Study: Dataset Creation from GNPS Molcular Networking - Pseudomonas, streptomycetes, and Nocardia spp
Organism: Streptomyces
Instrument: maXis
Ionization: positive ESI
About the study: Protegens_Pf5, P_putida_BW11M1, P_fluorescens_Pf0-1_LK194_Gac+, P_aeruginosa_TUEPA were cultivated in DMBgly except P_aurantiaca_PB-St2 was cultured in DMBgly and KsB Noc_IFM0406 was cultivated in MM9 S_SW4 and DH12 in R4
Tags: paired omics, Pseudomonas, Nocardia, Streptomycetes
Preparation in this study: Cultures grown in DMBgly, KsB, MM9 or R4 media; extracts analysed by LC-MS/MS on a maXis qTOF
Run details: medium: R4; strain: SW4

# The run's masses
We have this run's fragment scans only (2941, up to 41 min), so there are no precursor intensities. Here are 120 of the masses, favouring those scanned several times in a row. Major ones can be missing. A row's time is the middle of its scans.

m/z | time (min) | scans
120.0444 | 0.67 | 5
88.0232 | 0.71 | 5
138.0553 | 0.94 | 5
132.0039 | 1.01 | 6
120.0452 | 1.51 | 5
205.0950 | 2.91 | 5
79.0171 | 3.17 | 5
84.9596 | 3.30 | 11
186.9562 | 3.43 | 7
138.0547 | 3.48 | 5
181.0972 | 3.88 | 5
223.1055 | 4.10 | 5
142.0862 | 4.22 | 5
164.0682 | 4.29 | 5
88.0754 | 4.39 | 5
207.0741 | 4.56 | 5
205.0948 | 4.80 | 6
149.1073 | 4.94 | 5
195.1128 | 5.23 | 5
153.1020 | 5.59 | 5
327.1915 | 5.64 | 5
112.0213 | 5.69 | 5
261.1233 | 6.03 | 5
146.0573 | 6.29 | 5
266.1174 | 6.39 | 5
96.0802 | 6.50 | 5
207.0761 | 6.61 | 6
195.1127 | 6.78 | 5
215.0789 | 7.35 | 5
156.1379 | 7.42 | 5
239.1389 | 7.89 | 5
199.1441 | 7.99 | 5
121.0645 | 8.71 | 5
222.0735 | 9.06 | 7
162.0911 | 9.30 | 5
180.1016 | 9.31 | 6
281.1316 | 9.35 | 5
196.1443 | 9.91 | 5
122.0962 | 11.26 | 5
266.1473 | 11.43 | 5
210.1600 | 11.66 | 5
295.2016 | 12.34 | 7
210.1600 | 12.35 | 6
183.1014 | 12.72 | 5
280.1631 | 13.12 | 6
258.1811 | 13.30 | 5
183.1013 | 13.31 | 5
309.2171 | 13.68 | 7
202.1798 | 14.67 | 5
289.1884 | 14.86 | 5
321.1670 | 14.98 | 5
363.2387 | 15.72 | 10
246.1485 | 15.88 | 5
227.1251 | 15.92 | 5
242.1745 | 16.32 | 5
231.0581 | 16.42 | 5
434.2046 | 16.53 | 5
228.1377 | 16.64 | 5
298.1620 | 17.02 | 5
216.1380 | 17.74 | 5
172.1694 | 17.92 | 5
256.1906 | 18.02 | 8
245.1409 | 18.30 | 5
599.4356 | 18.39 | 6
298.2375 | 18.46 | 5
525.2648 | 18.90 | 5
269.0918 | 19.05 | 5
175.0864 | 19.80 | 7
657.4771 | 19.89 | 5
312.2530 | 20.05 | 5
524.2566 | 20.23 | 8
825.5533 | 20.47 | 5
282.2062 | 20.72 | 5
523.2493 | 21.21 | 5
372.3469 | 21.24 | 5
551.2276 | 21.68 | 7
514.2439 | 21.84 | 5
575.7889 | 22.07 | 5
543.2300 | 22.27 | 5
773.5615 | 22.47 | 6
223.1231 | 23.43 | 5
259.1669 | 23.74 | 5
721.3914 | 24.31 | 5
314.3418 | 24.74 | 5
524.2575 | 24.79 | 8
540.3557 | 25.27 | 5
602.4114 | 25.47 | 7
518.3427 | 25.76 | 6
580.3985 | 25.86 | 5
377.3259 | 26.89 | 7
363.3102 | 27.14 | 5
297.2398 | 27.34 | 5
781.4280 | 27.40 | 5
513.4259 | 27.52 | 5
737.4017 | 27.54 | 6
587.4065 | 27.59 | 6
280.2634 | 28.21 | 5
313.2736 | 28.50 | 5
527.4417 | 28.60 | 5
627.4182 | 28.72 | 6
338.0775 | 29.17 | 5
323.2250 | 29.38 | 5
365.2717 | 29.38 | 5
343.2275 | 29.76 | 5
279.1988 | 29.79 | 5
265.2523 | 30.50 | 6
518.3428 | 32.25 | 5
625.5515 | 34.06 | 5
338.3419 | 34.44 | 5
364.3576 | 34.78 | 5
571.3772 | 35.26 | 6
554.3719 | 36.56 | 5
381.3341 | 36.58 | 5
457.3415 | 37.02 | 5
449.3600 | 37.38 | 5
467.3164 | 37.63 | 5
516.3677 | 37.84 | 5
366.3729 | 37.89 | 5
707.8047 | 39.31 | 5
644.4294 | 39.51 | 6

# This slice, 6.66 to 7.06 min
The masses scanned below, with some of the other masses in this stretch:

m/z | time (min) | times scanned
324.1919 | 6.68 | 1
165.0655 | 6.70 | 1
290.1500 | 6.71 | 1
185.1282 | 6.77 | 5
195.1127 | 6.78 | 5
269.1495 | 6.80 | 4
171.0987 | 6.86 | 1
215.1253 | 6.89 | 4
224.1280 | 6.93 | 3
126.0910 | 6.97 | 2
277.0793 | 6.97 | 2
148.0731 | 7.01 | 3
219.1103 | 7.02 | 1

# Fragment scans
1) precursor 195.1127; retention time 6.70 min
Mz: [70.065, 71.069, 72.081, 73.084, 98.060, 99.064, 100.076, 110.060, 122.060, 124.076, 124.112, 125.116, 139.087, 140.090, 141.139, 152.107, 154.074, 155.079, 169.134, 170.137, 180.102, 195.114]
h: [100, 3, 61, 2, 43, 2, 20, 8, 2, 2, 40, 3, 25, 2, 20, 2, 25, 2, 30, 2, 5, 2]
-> Composition C10H15N2O2+; not identified further. (p = 0.97).
Candidates for C10H14N2O2 [M+H]+, with the chance of each:
- O=C1C2CCCN2C(=O)C2CCCN12, p=0.33
- C=CCC1NC(=O)C2CCCN2C1=O, p=0.21
- C=CCN1CC(=O)N2CCCC2C1=O, p=0.05
- 3,6-bis(prop-2-enyl)piperazine-2,5-dione, C=CCC1NC(=O)C(CC=C)NC1=O, p=0.04
- something else, p=0.37
Annotated peaks:
- 70.065 = C4H8N+
- 72.081 = C4H10N+
- 98.060 = C5H8NO+ (loss of C5H7NO)
- 100.076 = C5H10NO+ (loss of C5H5NO)
- 110.060 = C6H8NO+ (loss of C4H7NO)
- 124.112 = C8H14N+ (loss of C2HNO2)
- 139.087 = C7H11N2O+ (loss of C3H4O)
- 154.074 = C7H10N2O2+•
- 195.114 = C10H15N2O2+ (precursor)

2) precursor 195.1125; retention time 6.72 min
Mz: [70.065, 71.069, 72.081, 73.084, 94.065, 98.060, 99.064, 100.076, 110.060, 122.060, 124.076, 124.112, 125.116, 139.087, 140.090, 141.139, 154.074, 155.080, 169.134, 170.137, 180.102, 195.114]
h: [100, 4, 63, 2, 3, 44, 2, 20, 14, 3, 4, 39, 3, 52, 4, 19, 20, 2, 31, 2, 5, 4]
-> Composition C10H15N2O2+; not identified further. (p = 0.99).
Annotated peaks:
- 70.065 = C4H8N+
- 72.081 = C4H10N+
- 98.060 = C5H8NO+ (loss of C5H7NO)
- 100.076 = C5H10NO+ (loss of C5H5NO)
- 110.060 = C6H8NO+ (loss of C4H7NO)
- 124.076 = C7H10NO+ (loss of C3H5NO)
- 124.112 = C8H14N+ (loss of C2HNO2)
- 139.087 = C7H11N2O+ (loss of C3H4O)
- 154.074 = C7H10N2O2+•
- 195.114 = C10H15N2O2+ (precursor)

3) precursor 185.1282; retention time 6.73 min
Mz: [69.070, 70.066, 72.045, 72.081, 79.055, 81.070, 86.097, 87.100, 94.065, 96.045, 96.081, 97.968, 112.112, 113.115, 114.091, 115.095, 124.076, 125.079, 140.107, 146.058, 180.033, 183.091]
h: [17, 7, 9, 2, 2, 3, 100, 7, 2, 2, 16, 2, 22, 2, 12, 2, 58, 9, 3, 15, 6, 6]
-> Likely formula C9H16N2O2 ([M+H]+, ion C9H17N2O2+). (p = 0.92). Class: Carboxylic acids and derivatives.
Candidates for C9H16N2O2 [M+H]+, with the chance of each:
- 3-[(2S)-Butan-2-yl]-6-methylpiperazine-2,5-dione, CCC(C)C1NC(=O)C(C)NC1=O, p=0.31
- 3-methyl-6-(2-methylpropyl)piperazine-2,5-dione, CC(C)CC1NC(=O)C(C)NC1=O, p=0.07
- something else, p=0.62
Annotated peaks:
- 69.070 = C5H9+
- 70.066 = C4H8N+
- 72.045 = C3H6NO+
- 86.097 = C5H12N+ (loss of C4H5NO2)
- 96.081 = C6H10N+ (loss of C3H7NO2)
- 112.112 = C7H14N+ (loss of C2H3NO2)
- 114.091 = C6H12NO+ (loss of C3H5NO)
- 124.076 = C7H10NO+ (loss of C2H7NO)

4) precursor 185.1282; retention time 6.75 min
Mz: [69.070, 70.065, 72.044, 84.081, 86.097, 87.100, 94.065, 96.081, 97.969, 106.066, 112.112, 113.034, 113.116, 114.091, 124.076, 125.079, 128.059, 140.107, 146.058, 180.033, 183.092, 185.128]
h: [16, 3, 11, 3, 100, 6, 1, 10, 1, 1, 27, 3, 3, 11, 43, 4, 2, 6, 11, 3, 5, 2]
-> Likely formula C9H16N2O2 ([M+H]+, ion C9H17N2O2+). (p = 0.95). Class: Carboxylic acids and derivatives.
Candidates for C9H16N2O2 [M+H]+, with the chance of each:
- 3-[(2S)-Butan-2-yl]-6-methylpiperazine-2,5-dione, CCC(C)C1NC(=O)C(C)NC1=O, p=0.32
- 3-methyl-6-(2-methylpropyl)piperazine-2,5-dione, CC(C)CC1NC(=O)C(C)NC1=O, p=0.07
- something else, p=0.61
Annotated peaks:
- 69.070 = C5H9+
- 72.044 = C3H6NO+
- 86.097 = C5H12N+ (loss of C4H5NO2)
- 96.081 = C6H10N+ (loss of C3H7NO2)
- 112.112 = C7H14N+ (loss of C2H3NO2)
- 114.091 = C6H12NO+ (loss of C3H5NO)
- 124.076 = C7H10NO+ (loss of C2H7NO)
- 140.107 = C8H14NO+ (loss of CH3NO)
- 185.128 = C9H17N2O2+ (precursor)

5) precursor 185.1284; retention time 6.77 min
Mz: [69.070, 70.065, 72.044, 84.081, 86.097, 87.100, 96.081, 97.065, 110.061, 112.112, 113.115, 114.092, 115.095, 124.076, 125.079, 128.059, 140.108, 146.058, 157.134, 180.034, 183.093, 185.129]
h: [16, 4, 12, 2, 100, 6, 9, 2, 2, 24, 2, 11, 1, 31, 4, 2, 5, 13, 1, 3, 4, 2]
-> Likely formula C9H16N2O2 ([M+H]+, ion C9H17N2O2+). (p = 0.96). Class: Carboxylic acids and derivatives.
Candidates for C9H16N2O2 [M+H]+, with the chance of each:
- 3-[(2S)-Butan-2-yl]-6-methylpiperazine-2,5-dione, CCC(C)C1NC(=O)C(C)NC1=O, p=0.32
- 3-methyl-6-(2-methylpropyl)piperazine-2,5-dione, CC(C)CC1NC(=O)C(C)NC1=O, p=0.07
- something else, p=0.61
Annotated peaks:
- 69.070 = C5H9+
- 72.044 = C3H6NO+
- 86.097 = C5H12N+ (loss of C4H5NO2)
- 96.081 = C6H10N+ (loss of C3H7NO2)
- 112.112 = C7H14N+ (loss of C2H3NO2)
- 114.092 = C6H12NO+ (loss of C3H5NO)
- 124.076 = C7H10NO+ (loss of C2H7NO)
- 140.108 = C8H14NO+ (loss of CH3NO)
- 185.129 = C9H17N2O2+ (precursor)

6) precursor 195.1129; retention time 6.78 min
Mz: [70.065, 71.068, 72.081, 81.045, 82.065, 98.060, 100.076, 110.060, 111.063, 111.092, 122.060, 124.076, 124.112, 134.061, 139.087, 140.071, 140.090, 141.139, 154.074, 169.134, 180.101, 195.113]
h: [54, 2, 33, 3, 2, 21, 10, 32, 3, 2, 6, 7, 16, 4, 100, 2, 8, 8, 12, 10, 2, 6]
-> Composition C10H15N2O2+; not identified further. (p = 0.99).
Annotated peaks:
- 70.065 = C4H8N+
- 72.081 = C4H10N+
- 98.060 = C5H8NO+ (loss of C5H7NO)
- 100.076 = C5H10NO+ (loss of C5H5NO)
- 110.060 = C6H8NO+ (loss of C4H7NO)
- 122.060 = C7H8NO+ (loss of C3H7NO)
- 124.076 = C7H10NO+ (loss of C3H5NO)
- 124.112 = C8H14N+ (loss of C2HNO2)
- 139.087 = C7H11N2O+ (loss of C3H4O)
- 154.074 = C7H10N2O2+•
- 195.113 = C10H15N2O2+ (precursor)

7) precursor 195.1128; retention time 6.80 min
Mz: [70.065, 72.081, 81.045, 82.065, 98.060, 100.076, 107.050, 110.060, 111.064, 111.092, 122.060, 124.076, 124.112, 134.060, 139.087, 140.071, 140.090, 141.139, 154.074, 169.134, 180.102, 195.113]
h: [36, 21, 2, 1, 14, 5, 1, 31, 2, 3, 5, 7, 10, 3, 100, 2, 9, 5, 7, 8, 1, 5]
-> Composition C10H15N2O2+; not identified further. (p = 0.99).
Annotated peaks:
- 70.065 = C4H8N+
- 72.081 = C4H10N+
- 98.060 = C5H8NO+ (loss of C5H7NO)
- 100.076 = C5H10NO+ (loss of C5H5NO)
- 110.060 = C6H8NO+ (loss of C4H7NO)
- 122.060 = C7H8NO+ (loss of C3H7NO)
- 124.076 = C7H10NO+ (loss of C3H5NO)
- 124.112 = C8H14N+ (loss of C2HNO2)
- 139.087 = C7H11N2O+ (loss of C3H4O)
- 195.113 = C10H15N2O2+ (precursor)

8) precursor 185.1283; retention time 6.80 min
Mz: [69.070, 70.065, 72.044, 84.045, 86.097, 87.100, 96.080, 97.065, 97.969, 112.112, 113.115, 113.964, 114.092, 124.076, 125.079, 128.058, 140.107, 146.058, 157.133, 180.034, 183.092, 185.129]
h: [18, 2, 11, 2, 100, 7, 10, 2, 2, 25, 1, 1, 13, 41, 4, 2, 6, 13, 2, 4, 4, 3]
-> Likely formula C9H16N2O2 ([M+H]+, ion C9H17N2O2+). (p = 0.95). Class: Carboxylic acids and derivatives.
Candidates for C9H16N2O2 [M+H]+, with the chance of each:
- 3-[(2S)-Butan-2-yl]-6-methylpiperazine-2,5-dione, CCC(C)C1NC(=O)C(C)NC1=O, p=0.32
- 3-methyl-6-(2-methylpropyl)piperazine-2,5-dione, CC(C)CC1NC(=O)C(C)NC1=O, p=0.07
- something else, p=0.61
Annotated peaks:
- 69.070 = C5H9+
- 72.044 = C3H6NO+
- 86.097 = C5H12N+ (loss of C4H5NO2)
- 96.080 = C6H10N+ (loss of C3H7NO2)
- 112.112 = C7H14N+ (loss of C2H3NO2)
- 114.092 = C6H12NO+ (loss of C3H5NO)
- 124.076 = C7H10NO+ (loss of C2H7NO)
- 140.107 = C8H14NO+ (loss of CH3NO)
- 185.129 = C9H17N2O2+ (precursor)

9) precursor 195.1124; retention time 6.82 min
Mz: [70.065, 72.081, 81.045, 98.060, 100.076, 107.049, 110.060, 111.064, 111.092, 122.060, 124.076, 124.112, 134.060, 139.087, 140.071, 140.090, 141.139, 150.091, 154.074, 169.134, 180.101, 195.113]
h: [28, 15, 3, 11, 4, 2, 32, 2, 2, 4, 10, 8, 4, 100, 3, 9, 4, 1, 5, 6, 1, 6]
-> Composition C10H15N2O2+; not identified further. (p = 0.99).
Annotated peaks:
- 70.065 = C4H8N+
- 72.081 = C4H10N+
- 98.060 = C5H8NO+ (loss of C5H7NO)
- 110.060 = C6H8NO+ (loss of C4H7NO)
- 122.060 = C7H8NO+ (loss of C3H7NO)
- 124.076 = C7H10NO+ (loss of C3H5NO)
- 124.112 = C8H14N+ (loss of C2HNO2)
- 139.087 = C7H11N2O+ (loss of C3H4O)
- 195.113 = C10H15N2O2+ (precursor)

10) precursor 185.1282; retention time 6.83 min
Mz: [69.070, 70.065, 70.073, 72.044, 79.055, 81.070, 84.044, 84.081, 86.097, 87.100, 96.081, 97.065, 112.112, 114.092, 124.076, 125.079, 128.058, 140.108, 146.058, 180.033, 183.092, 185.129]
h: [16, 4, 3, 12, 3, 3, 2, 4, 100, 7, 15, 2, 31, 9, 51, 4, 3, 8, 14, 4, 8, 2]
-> Likely formula C9H16N2O2 ([M+H]+, ion C9H17N2O2+). (p = 0.94). Class: Carboxylic acids and derivatives.
Candidates for C9H16N2O2 [M+H]+, with the chance of each:
- 3-[(2S)-Butan-2-yl]-6-methylpiperazine-2,5-dione, CCC(C)C1NC(=O)C(C)NC1=O, p=0.32
- 3-methyl-6-(2-methylpropyl)piperazine-2,5-dione, CC(C)CC1NC(=O)C(C)NC1=O, p=0.07
- something else, p=0.61
Annotated peaks:
- 69.070 = C5H9+
- 72.044 = C3H6NO+
- 86.097 = C5H12N+ (loss of C4H5NO2)
- 96.081 = C6H10N+ (loss of C3H7NO2)
- 112.112 = C7H14N+ (loss of C2H3NO2)
- 114.092 = C6H12NO+ (loss of C3H5NO)
- 124.076 = C7H10NO+ (loss of C2H7NO)
- 140.108 = C8H14NO+ (loss of CH3NO)
- 185.129 = C9H17N2O2+ (precursor)

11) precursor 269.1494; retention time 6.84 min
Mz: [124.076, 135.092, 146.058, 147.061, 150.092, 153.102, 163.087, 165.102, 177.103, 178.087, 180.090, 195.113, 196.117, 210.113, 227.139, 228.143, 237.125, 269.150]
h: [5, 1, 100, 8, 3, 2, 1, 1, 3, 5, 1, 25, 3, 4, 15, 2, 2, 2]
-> Best ion formula, uncertain: C13H21N2O4+. (p = 0.51).
Annotated peaks:
- 124.076 = C7H10NO+
- 178.087 = C10H12NO2+ (loss of C3H9NO2)
- 195.113 = C10H15N2O2+ (loss of C3H6O2)
- 227.139 = C11H19N2O3+ (loss of C2H2O)
- 269.150 = C13H21N2O4+ (precursor)

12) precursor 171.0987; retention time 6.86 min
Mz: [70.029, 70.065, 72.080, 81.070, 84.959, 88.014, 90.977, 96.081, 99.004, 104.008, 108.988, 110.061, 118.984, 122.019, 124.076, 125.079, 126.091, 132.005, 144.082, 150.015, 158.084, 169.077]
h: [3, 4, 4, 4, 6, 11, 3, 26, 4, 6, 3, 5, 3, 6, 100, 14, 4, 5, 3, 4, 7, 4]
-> Low-mass fragments fit 124.076 C7H10NO+, 96.081 C6H10N+.

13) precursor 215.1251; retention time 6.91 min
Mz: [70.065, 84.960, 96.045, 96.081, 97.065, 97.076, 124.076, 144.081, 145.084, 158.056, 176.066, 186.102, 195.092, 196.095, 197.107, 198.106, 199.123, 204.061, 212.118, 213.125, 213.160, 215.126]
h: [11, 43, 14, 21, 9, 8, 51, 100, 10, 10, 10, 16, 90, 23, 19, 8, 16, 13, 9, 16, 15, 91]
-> Low-mass fragments fit 97.076 C5H9N2+, 96.081 C6H10N+, 70.065 C4H8N+.

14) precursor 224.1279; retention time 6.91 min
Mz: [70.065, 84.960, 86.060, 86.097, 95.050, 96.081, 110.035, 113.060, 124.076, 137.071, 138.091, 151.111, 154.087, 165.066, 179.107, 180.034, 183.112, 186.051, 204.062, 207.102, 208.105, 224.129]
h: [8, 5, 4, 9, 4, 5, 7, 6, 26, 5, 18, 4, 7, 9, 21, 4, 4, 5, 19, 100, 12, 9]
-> Composition C12H18NO3+; not identified further. (p = 0.99).
Annotated peaks:
- 70.065 = C4H8N+
- 86.097 = C5H12N+
- 95.050 = C6H7O+
- 96.081 = C6H10N+
- 113.060 = C6H9O2+
- 124.076 = C7H10NO+
- 138.091 = C8H12NO+ (loss of C4H6O2)
- 154.087 = C8H12NO2+ (loss of C4H6O)
- 179.107 = C11H15O2+ (loss of CH3NO)
- 207.102 = C12H15O3+ (loss of NH3)
- 224.129 = C12H18NO3+ (precursor)

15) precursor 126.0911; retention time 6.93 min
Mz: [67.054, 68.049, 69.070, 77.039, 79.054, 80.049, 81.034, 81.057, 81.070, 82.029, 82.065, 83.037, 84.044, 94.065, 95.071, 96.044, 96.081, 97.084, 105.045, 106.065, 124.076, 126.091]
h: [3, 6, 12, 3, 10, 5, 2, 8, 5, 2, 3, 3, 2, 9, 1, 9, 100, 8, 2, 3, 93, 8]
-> Likely formula C7H11NO ([M+H]+, ion C7H12NO+). (p = 0.90).
Annotated peaks:
- 68.049 = C4H6N+ (loss of C3H6O)
- 69.070 = C5H9+ (loss of C2H3NO)
- 79.054 = C6H7+ (loss of CH5NO)
- 80.049 = C5H6N+ (loss of C2H6O)
- 81.070 = C6H9+ (loss of CH3NO)
- 94.065 = C6H8N+ (loss of CH4O)
- 96.044 = C5H6NO+ (loss of C2H6)
- 96.081 = C6H10N+ (loss of CH2O)
- 126.091 = C7H12NO+ (precursor)

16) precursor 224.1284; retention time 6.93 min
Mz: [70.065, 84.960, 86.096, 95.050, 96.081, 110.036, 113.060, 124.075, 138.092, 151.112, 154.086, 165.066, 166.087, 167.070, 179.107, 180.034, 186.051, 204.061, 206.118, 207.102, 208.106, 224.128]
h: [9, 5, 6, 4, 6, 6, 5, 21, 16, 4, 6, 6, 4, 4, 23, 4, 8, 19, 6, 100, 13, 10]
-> Composition C12H18NO3+; not identified further. (p = 0.99).
Annotated peaks:
- 70.065 = C4H8N+
- 86.096 = C5H12N+
- 96.081 = C6H10N+
- 113.060 = C6H9O2+
- 124.075 = C7H10NO+
- 138.092 = C8H12NO+ (loss of C4H6O2)
- 151.112 = C10H15O+ (loss of C2H3NO2)
- 154.086 = C8H12NO2+ (loss of C4H6O)
- 166.087 = C9H12NO2+ (loss of C3H6O)
- 179.107 = C11H15O2+ (loss of CH3NO)
- 206.118 = C12H16NO2+ (loss of H2O)
- 207.102 = C12H15O3+ (loss of NH3)
- 224.128 = C12H18NO3+ (precursor)

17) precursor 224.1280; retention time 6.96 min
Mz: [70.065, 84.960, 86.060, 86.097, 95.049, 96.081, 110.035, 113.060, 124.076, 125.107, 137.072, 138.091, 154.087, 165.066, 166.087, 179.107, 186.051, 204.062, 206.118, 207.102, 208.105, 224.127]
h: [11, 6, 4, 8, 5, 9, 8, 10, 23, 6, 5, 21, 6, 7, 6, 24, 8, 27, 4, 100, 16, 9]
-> Composition C12H18NO3+; not identified further. (p = 0.99).
Annotated peaks:
- 70.065 = C4H8N+
- 86.060 = C4H8NO+
- 86.097 = C5H12N+
- 95.049 = C6H7O+
- 96.081 = C6H10N+
- 113.060 = C6H9O2+
- 124.076 = C7H10NO+
- 138.091 = C8H12NO+ (loss of C4H6O2)
- 154.087 = C8H12NO2+ (loss of C4H6O)
- 166.087 = C9H12NO2+ (loss of C3H6O)
- 179.107 = C11H15O2+ (loss of CH3NO)
- 206.118 = C12H16NO2+ (loss of H2O)
- 207.102 = C12H15O3+ (loss of NH3)
- 224.127 = C12H18NO3+ (precursor)

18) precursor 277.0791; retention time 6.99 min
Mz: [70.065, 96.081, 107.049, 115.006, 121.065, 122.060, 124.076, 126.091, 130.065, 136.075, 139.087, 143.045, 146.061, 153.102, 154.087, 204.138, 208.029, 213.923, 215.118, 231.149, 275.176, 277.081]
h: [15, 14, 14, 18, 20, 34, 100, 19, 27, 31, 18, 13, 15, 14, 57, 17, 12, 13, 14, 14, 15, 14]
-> Low-mass fragments fit 154.087 C8H12NO2+, 153.102 C8H13N2O+, 143.045 C5H7N2O3+, 139.087 C7H11N2O+, 126.091 C7H12NO+, 124.076 C7H10NO+, 122.060 C7H8NO+, 121.065 C8H9O+, 107.049 C7H7O+, 96.081 C6H10N+, 70.065 C4H8N+. Candidate ion formulas, none certain: C11H12F3N2O3+, score 0.15.

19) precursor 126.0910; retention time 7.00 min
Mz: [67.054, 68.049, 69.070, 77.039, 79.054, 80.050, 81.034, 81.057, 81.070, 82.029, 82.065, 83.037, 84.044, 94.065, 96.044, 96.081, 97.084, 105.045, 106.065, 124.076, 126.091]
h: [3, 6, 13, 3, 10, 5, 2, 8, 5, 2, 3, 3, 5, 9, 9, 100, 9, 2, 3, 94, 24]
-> Likely formula C7H11NO ([M+H]+, ion C7H12NO+). (p = 0.90).
Annotated peaks:
- 68.049 = C4H6N+ (loss of C3H6O)
- 69.070 = C5H9+ (loss of C2H3NO)
- 79.054 = C6H7+ (loss of CH5NO)
- 80.050 = C5H6N+ (loss of C2H6O)
- 81.070 = C6H9+ (loss of CH3NO)
- 84.044 = C4H6NO+ (loss of C3H6)
- 94.065 = C6H8N+ (loss of CH4O)
- 96.044 = C5H6NO+ (loss of C2H6)
- 96.081 = C6H10N+ (loss of CH2O)
- 126.091 = C7H12NO+ (precursor)

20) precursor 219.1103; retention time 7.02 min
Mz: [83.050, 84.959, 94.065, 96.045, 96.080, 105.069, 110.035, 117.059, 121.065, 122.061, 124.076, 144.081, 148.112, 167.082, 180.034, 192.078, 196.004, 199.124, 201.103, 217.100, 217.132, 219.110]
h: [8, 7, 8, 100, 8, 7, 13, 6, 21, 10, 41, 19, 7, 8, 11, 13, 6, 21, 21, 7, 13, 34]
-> Low-mass fragments fit 167.082 C8H11N2O2+, 124.076 C7H10NO+, 122.061 C7H8NO+, 121.065 C8H9O+, 96.045 C5H6NO+, 94.065 C6H8N+. Candidate ion formulas, none certain: C10H16N2NaO2+, score 0.09.

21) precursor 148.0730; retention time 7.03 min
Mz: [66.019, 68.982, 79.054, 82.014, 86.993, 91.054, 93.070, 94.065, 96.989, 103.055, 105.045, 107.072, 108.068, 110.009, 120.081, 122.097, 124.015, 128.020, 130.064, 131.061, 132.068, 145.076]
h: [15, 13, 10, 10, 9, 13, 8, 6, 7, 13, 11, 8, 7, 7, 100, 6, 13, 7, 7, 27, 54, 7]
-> Appears at about the same time as scan 15, and the two masses fit one molecule, C7H11NO, as [M+H]+ there and [M+Na]+ here. The ion is then C7H11NNaO+.

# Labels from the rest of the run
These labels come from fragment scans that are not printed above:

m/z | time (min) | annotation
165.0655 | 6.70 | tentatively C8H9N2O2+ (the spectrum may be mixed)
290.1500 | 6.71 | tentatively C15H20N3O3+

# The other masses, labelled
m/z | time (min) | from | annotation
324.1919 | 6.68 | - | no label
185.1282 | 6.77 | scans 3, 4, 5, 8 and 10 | probably C9H16N2O2 [M+H]+
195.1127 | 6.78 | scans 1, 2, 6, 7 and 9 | C10H15N2O2+
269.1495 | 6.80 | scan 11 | tentatively C13H21N2O4+
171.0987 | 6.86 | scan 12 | no label
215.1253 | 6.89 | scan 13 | no label
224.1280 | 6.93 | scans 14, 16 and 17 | C12H18NO3+
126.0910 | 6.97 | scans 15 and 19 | probably C7H11NO [M+H]+
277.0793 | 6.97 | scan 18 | no label
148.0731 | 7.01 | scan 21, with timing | probably [M+Na]+ of the molecule that gives 126.0910 (C7H11NO)
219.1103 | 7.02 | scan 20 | no label

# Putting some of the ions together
- At 6.97 min, 2 masses probably come from one molecule, C7H11NO: 126.0910 [M+H]+ and 148.0731 [M+Na]+.